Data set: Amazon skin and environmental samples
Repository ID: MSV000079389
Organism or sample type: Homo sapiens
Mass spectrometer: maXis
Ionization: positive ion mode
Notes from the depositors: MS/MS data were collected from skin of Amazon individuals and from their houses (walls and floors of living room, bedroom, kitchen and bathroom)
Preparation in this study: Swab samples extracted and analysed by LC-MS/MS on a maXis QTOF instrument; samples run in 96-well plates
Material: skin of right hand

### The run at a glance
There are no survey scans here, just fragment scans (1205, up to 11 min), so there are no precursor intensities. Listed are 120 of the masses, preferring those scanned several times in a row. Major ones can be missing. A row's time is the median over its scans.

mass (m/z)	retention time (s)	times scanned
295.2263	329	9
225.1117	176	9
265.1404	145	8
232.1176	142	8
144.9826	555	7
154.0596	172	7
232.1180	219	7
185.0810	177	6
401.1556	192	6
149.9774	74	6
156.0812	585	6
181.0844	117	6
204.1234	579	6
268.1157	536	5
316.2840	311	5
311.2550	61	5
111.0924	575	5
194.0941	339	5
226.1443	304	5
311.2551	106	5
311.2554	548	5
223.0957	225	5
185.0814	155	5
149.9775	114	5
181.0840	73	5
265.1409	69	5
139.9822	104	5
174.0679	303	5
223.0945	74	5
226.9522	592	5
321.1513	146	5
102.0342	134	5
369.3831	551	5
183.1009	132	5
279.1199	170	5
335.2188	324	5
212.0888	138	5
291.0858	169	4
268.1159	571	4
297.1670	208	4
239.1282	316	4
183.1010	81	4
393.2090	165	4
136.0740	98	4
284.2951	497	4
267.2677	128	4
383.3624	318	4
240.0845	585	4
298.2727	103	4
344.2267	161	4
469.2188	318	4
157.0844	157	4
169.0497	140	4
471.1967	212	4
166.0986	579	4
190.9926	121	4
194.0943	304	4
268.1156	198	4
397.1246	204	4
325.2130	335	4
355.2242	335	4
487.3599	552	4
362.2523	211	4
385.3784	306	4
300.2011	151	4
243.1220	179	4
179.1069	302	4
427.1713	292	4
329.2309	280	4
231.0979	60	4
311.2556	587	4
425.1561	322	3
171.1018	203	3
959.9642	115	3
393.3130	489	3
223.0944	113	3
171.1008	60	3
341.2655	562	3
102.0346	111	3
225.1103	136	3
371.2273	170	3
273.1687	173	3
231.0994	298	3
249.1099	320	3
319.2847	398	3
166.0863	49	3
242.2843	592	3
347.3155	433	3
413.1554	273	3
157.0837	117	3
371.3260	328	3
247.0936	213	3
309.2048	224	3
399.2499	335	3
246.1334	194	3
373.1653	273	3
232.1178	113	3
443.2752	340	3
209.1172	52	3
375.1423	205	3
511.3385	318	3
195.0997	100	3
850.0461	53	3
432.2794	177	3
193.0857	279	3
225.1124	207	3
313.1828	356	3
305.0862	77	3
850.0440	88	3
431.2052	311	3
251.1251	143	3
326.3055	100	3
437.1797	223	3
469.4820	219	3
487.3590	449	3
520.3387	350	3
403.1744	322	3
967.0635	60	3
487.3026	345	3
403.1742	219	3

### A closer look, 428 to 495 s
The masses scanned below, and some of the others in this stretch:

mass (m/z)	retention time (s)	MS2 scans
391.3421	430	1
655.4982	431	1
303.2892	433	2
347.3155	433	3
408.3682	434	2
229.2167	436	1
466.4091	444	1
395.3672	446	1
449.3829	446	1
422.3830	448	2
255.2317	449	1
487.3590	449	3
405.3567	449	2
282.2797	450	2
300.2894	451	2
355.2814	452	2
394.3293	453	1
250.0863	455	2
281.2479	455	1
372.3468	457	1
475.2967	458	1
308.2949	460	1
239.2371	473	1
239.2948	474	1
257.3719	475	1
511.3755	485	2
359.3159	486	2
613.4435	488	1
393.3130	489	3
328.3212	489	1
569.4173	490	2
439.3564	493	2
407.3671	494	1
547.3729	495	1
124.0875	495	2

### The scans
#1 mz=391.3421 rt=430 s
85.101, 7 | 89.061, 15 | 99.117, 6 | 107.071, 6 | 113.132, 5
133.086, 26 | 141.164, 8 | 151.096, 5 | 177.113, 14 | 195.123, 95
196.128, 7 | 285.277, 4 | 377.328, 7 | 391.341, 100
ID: [M+H]+ of C22H46O5; a weak lead is 2-[2-[2-(2-tetradecoxyethoxy)ethoxy]ethoxy]ethanol, CCCCCCCCCCCCCCOCCOCCOCCOCCO or something close to it. (p = 0.51).
Peak assignments:
- m/z 85.101 C6H13+
- m/z 99.117 C7H15+
- m/z 107.071 C4H11O3+
- m/z 113.132 C8H17+
- m/z 141.164 C10H21+
- m/z 151.096 C6H15O4+
- m/z 195.123 C8H19O5+
- m/z 285.277 C18H37O2+
- m/z 377.328 C21H45O5+
- m/z 391.341 precursor
Candidates for C22H46O5 [M+H]+, with the chance of each:
- 2-[2-[2-(2-tetradecoxyethoxy)ethoxy]ethoxy]ethanol, CCCCCCCCCCCCCCOCCOCCOCCOCCO: 0.28
- other: 0.72

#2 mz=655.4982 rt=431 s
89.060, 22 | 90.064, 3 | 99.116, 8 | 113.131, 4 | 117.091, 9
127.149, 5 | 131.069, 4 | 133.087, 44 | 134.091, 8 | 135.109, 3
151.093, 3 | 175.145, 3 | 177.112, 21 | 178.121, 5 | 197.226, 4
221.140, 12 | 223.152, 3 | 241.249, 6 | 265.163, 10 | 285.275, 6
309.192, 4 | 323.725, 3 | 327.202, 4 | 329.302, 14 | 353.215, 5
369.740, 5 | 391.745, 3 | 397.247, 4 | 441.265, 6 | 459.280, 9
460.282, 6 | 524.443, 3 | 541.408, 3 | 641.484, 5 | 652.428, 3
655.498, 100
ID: Ion C34H71O11+, likely [M+H]+ of C34H70O11; structure open. (p = 0.92).
Peak assignments:
- m/z 89.060 C4H9O2+
- m/z 99.116 C7H15+
- m/z 117.091 C6H13O2+
- m/z 127.149 C9H19+
- m/z 133.087 C6H13O3+
- m/z 177.112 C8H17O4+
- m/z 197.226 C14H29+
- m/z 265.163 C12H25O6+
- m/z 309.192 C14H29O7+
- m/z 327.202 C14H31O8+
- m/z 353.215 C16H33O8+
- m/z 459.280 C20H43O11+
- m/z 541.408 C31H57O7+
- m/z 641.484 C33H69O11+
- m/z 655.498 precursor
Candidates for C34H70O11 [M+H]+, with the chance of each:
- CCCCCCCCCCCCCCOCCOCCOCCOCCOCCOCCOCCOCCOCCOCCO: 0.47
- other: 0.53

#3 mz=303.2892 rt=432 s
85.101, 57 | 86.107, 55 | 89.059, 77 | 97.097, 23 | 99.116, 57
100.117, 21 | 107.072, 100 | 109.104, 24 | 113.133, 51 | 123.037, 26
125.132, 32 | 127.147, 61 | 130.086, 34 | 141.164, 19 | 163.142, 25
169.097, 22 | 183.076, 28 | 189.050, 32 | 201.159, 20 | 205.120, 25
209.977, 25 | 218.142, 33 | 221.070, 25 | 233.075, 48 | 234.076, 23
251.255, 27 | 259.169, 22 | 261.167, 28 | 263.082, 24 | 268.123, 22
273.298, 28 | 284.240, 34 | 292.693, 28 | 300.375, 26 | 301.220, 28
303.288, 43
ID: Best ion formula, uncertain: C18H39O3+. This scan alone may not settle the call. Much of the strong signal is not assigned to this ion.

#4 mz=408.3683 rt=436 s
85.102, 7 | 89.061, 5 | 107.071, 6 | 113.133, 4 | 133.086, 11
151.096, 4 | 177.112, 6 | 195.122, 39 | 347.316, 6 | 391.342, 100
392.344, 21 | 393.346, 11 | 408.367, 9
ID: Appears at about the same time as scan 1, and together they fit one molecule, C22H46O5, as [M+H]+ there and [M+NH4]+ here. [M+NH4]+ of C22H46O5; a weak lead is 2-[2-[2-(2-tetradecoxyethoxy)ethoxy]ethoxy]ethanol, CCCCCCCCCCCCCCOCCOCCOCCOCCO or something close to it. (p = 0.60). Class: Organooxygen compounds.
Peak assignments:
- m/z 107.071 C4H11O3+
- m/z 113.133 C8H17+
- m/z 151.096 C6H15O4+
- m/z 195.122 C8H19O5+
- m/z 347.316 C20H43O4+
- m/z 391.342 C22H47O5+
- m/z 408.367 precursor

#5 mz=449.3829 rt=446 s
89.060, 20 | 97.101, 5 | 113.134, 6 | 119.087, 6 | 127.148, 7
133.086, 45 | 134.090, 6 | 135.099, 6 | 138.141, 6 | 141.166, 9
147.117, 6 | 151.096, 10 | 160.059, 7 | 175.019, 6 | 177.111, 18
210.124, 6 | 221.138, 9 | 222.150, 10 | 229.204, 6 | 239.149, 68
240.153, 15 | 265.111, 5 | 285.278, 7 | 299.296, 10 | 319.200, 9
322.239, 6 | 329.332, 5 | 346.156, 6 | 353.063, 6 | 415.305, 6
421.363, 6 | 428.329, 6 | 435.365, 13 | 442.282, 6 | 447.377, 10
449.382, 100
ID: Ion C25H53O6+, likely [M+H]+ of C25H52O6; structure open. (p = 0.81).
Peak assignments:
- m/z 97.101 C7H13+
- m/z 127.148 C9H19+
- m/z 147.117 C11H15+
- m/z 151.096 C6H15O4+
- m/z 239.149 C10H23O6+
- m/z 285.278 C18H37O2+
- m/z 299.296 C19H39O2+
Candidates for C25H52O6 [M+H]+, with the chance of each:
- CCCCCCCCCCCCCCCOCCOCCOCCOCCOCCO: 0.38
- CCCCCCCCOCCOCCOCCOCCOCCOCCCCCCC: 0.07
- CCCCCCCCCCOCCOCCOCCOCCOCCOCCCCC: 0.06
- other: 0.49

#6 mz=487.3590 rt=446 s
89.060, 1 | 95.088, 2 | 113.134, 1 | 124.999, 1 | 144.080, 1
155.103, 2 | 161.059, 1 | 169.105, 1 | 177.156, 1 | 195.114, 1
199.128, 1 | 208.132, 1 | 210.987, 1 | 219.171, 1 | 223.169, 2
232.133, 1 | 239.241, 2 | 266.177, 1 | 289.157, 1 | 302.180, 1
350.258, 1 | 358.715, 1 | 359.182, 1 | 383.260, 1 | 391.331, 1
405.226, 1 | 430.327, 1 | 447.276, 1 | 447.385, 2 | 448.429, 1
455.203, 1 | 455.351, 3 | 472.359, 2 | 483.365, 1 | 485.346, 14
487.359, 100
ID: Low-mass fragments fit 144.080 C10H10N+, 89.060 C4H9O2+.

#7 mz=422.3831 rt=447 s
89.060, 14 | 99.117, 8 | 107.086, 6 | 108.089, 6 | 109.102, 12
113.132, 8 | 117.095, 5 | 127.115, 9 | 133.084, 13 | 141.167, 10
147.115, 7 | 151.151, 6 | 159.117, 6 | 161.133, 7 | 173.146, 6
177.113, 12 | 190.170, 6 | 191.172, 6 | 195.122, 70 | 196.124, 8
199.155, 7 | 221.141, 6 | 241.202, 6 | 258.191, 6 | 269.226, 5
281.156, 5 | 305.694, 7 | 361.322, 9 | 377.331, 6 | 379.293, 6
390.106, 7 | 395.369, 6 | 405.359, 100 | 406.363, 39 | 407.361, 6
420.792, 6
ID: Best ion formula, uncertain: C23H52NO5+. (p = 0.57).
Peak assignments:
- m/z 99.117 C7H15+
- m/z 107.086 C8H11+
- m/z 113.132 C8H17+
- m/z 159.117 C12H15+
- m/z 161.133 C12H17+
- m/z 195.122 C8H19O5+
- m/z 405.359 C23H49O5+
Candidates for C23H48O5 [M+NH4]+, with the chance of each:
- 2-[2-[2-(2-pentadecoxyethoxy)ethoxy]ethoxy]ethanol, CCCCCCCCCCCCCCCOCCOCCOCCOCCO: 0.38
- other: 0.62

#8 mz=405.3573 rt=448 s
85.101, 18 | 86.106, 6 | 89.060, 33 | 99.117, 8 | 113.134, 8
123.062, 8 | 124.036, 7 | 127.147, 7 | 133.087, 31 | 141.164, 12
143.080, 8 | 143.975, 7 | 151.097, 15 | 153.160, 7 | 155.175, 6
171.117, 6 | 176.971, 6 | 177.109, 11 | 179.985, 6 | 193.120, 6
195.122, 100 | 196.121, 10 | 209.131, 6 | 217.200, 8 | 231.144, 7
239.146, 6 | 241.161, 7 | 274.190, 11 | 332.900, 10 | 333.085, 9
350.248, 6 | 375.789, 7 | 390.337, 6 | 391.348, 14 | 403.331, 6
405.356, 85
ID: Low-mass fragments fit 171.117 C13H15+, 141.164 C10H21+, 127.147 C9H19+, 99.117 C7H15+, 89.060 C4H9O2+, 85.101 C6H13+.

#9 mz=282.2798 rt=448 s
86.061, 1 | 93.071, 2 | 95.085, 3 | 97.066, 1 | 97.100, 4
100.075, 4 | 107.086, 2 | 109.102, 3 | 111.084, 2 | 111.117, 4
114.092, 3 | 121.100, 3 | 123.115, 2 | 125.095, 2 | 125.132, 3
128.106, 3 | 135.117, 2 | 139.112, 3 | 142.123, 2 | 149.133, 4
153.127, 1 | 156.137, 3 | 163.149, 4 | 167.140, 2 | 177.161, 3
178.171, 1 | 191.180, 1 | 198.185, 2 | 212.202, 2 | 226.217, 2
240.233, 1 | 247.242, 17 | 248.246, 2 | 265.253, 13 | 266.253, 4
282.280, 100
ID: A weak lead: FA 18:1 amide, C18H35NO, [M+H]+. (p = 0.60).
Peak assignments:
- m/z 86.061 C4H8NO+
- m/z 95.085 C7H11+
- m/z 97.066 C6H9O+
- m/z 97.100 C7H13+
- m/z 100.075 C5H10NO+
- m/z 107.086 C8H11+
- m/z 109.102 C8H13+
- m/z 111.117 C8H15+
- m/z 114.092 C6H12NO+
- m/z 121.100 C9H13+
- m/z 125.132 C9H17+
- m/z 135.117 C10H15+
- m/z 139.112 C9H15O+
- m/z 142.123 C8H16NO+
- m/z 149.133 C11H17+
- m/z 153.127 C10H17O+
- m/z 198.185 C12H24NO+
- m/z 226.217 C14H28NO+
- m/z 240.233 C15H30NO+
- m/z 247.242 C18H31+
- m/z 265.253 C18H33O+
- m/z 282.280 precursor

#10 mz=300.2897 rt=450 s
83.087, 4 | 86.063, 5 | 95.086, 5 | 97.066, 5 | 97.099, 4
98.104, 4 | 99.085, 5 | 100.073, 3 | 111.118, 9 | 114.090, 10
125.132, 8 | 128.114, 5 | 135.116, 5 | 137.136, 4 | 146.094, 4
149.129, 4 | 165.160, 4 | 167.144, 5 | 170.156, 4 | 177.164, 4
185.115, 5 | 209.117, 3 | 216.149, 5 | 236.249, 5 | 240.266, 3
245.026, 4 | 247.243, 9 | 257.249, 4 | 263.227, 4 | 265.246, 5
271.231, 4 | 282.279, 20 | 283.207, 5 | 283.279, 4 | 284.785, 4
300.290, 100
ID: Ion formula C18H38NO2+; adduct and structure open.

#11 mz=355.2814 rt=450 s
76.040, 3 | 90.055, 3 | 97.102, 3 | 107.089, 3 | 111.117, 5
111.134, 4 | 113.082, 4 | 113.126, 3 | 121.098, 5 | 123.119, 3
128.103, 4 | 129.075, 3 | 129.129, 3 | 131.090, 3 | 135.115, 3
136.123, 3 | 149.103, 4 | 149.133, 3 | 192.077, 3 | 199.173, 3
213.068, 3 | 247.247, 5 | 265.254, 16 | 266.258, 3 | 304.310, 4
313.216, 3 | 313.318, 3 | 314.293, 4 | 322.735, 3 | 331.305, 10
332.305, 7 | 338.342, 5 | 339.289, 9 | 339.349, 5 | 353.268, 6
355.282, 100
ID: Low-mass fragments fit 149.133 C11H17+, 111.117 C8H15+, 90.055 C3H8NO2+, 76.040 C2H6NO2+.

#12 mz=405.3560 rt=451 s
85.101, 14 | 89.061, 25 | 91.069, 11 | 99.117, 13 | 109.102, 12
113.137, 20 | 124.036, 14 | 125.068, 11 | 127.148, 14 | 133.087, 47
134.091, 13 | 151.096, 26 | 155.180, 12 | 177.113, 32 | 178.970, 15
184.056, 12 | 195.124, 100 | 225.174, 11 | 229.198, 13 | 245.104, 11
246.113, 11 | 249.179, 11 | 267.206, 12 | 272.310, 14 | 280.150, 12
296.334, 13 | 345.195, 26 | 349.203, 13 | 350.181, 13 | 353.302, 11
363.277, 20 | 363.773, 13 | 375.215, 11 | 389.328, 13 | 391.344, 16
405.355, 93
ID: Low-mass fragments fit 155.180 C11H23+, 127.148 C9H19+, 109.102 C8H13+, 99.117 C7H15+, 85.101 C6H13+.

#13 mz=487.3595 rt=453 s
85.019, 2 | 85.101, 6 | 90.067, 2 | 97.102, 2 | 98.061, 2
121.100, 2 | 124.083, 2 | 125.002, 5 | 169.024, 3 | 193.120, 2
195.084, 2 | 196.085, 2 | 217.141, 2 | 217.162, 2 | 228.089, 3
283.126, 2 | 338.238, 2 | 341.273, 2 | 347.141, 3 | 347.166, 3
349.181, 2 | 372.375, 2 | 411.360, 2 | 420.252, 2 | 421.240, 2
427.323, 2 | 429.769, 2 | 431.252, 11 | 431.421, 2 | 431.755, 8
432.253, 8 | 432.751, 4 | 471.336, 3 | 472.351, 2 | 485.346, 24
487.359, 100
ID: Low-mass fragments fit 169.024 C6H5N2O4+, 98.061 C5H8NO+, 85.101 C6H13+.

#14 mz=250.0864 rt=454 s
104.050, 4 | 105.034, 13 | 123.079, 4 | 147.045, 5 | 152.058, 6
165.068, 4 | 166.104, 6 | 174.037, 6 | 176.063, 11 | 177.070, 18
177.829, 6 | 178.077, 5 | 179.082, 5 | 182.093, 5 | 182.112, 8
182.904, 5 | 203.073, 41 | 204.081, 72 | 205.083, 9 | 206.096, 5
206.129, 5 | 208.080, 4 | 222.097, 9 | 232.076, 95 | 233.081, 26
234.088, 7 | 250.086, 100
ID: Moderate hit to 2-Cyano-3,3-diphenylacrylic acid, N#CC(C(=O)O)=C(c1ccccc1)c1ccccc1; C16H11NO2 as [M+H]+. The formula is firmer than the structure.
Peak assignments:
- m/z 105.034 C7H5O+
- m/z 176.063 C14H8+•
- m/z 177.070 C14H9+
- m/z 203.073 C15H9N+•
- m/z 204.081 C15H10N+
- m/z 232.076 C16H10NO+
- m/z 250.086 precursor

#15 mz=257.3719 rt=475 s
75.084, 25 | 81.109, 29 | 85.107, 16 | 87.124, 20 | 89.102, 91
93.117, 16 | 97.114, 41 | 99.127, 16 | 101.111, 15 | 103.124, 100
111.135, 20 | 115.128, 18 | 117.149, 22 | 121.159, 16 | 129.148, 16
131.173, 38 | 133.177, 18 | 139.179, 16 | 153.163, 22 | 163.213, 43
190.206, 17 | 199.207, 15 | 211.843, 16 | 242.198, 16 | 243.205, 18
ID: Not annotated.

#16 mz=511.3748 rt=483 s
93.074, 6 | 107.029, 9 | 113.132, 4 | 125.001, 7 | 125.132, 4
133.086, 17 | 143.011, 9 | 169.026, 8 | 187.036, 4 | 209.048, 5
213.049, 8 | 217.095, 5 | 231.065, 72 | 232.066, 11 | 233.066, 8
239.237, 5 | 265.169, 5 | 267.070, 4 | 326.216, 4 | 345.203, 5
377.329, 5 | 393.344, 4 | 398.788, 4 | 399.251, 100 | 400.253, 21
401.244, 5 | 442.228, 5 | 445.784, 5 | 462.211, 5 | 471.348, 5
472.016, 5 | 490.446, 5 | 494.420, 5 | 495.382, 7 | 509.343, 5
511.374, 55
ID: Candidate ion formulas, none certain: C26H56O7P+ 0.24.

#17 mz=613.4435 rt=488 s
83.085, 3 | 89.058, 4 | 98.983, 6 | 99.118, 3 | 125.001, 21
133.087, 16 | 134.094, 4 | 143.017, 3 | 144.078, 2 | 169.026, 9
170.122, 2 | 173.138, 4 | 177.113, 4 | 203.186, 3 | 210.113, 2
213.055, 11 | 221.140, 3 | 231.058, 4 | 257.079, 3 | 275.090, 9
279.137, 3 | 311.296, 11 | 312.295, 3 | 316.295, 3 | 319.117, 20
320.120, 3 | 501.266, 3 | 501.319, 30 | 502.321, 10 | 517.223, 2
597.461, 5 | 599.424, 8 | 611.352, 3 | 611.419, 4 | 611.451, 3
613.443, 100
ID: Low-mass fragments fit 83.085 C6H11+.

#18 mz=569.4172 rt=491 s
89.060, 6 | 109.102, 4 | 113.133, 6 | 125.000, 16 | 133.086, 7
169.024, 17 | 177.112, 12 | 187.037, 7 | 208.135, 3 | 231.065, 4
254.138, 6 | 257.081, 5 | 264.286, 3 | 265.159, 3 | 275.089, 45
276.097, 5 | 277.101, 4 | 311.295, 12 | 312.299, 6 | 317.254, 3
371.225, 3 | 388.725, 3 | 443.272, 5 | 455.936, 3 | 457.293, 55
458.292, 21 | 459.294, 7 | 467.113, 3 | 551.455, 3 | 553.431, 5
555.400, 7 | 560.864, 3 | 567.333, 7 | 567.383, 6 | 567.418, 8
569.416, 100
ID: Low-mass fragments fit 169.024 C6H5N2O4+, 133.086 C6H13O3+, 113.133 C8H17+, 109.102 C8H13+, 89.060 C4H9O2+.

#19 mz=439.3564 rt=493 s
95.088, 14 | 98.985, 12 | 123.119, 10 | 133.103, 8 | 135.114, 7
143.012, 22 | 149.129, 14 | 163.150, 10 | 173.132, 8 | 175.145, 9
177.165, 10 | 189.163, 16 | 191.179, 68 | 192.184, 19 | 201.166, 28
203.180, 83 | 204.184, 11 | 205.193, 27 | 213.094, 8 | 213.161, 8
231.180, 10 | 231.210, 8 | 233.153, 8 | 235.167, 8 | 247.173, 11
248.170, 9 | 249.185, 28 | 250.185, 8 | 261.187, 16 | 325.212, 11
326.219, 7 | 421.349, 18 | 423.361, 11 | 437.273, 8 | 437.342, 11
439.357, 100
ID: Ion formula C30H47O2+; adduct and structure open. (p = 0.99). Class: Prenol lipids.
Peak assignments:
- m/z 173.132 C13H17+
- m/z 177.165 C13H21+
- m/z 189.163 C14H21+
- m/z 191.179 C14H23+
- m/z 203.180 C15H23+
- m/z 231.210 C17H27+
- m/z 233.153 C15H21O2+
- m/z 249.185 C16H25O2+
- m/z 421.349 C30H45O+
- m/z 439.357 precursor

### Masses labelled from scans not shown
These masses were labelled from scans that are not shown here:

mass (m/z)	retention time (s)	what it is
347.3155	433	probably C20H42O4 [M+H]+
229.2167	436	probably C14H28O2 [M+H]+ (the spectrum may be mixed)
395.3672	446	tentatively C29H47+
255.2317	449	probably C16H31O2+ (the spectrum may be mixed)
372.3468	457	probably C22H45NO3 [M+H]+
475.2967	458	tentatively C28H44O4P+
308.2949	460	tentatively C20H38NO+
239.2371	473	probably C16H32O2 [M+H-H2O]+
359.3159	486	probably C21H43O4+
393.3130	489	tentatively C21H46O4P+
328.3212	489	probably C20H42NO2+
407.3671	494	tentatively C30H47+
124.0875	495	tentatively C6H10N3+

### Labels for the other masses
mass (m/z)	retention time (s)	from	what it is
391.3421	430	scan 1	tentatively 2-[2-[2-(2-tetradecoxyethoxy)ethoxy]ethoxy]ethanol or an isomer, C22H46O5 [M+H]+, usually a lab contaminant
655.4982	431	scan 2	probably C34H70O11 [M+H]+
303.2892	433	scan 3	tentatively C18H39O3+ (the spectrum may be mixed)
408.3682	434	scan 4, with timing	probably [M+NH4]+ of the molecule that gives 391.3421 (C22H46O5), usually a lab contaminant
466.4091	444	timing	probably [M+NH4]+ of the molecule that gives 449.3829 (C25H52O6)
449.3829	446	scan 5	probably C25H52O6 [M+H]+
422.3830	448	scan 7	tentatively C23H52NO5+
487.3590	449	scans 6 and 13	not assigned
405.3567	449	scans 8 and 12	not assigned
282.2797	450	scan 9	tentatively FA 18:1 amide, C18H35NO [M+H]+, usually a lab contaminant
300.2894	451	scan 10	probably C18H38NO2+
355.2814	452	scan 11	not assigned
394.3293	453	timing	probably [M+Na]+ of the molecule that gives 372.3468 (C22H45NO3)
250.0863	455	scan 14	tentatively 2-Cyano-3,3-diphenylacrylic acid or an isomer, C16H11NO2 [M+H]+
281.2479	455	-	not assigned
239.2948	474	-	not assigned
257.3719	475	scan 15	not assigned
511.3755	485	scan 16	not assigned
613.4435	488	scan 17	not assigned
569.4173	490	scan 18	not assigned
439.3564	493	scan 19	C30H47O2+
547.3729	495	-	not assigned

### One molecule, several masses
- At 430 s, 2 masses probably come from one molecule, tentatively 2-[2-[2-(2-tetradecoxyethoxy)ethoxy]ethoxy]ethanol or an isomer (C22H46O5), usually a lab contaminant: 391.3421 [M+H]+ and 408.3682 [M+NH4]+.
- At 446 s, 2 masses probably come from one molecule, C25H52O6: 449.3829 [M+H]+ and 466.4091 [M+NH4]+.
- At 457 s, 2 masses probably come from one molecule, C22H45NO3: 372.3468 [M+H]+ and 394.3293 [M+Na]+.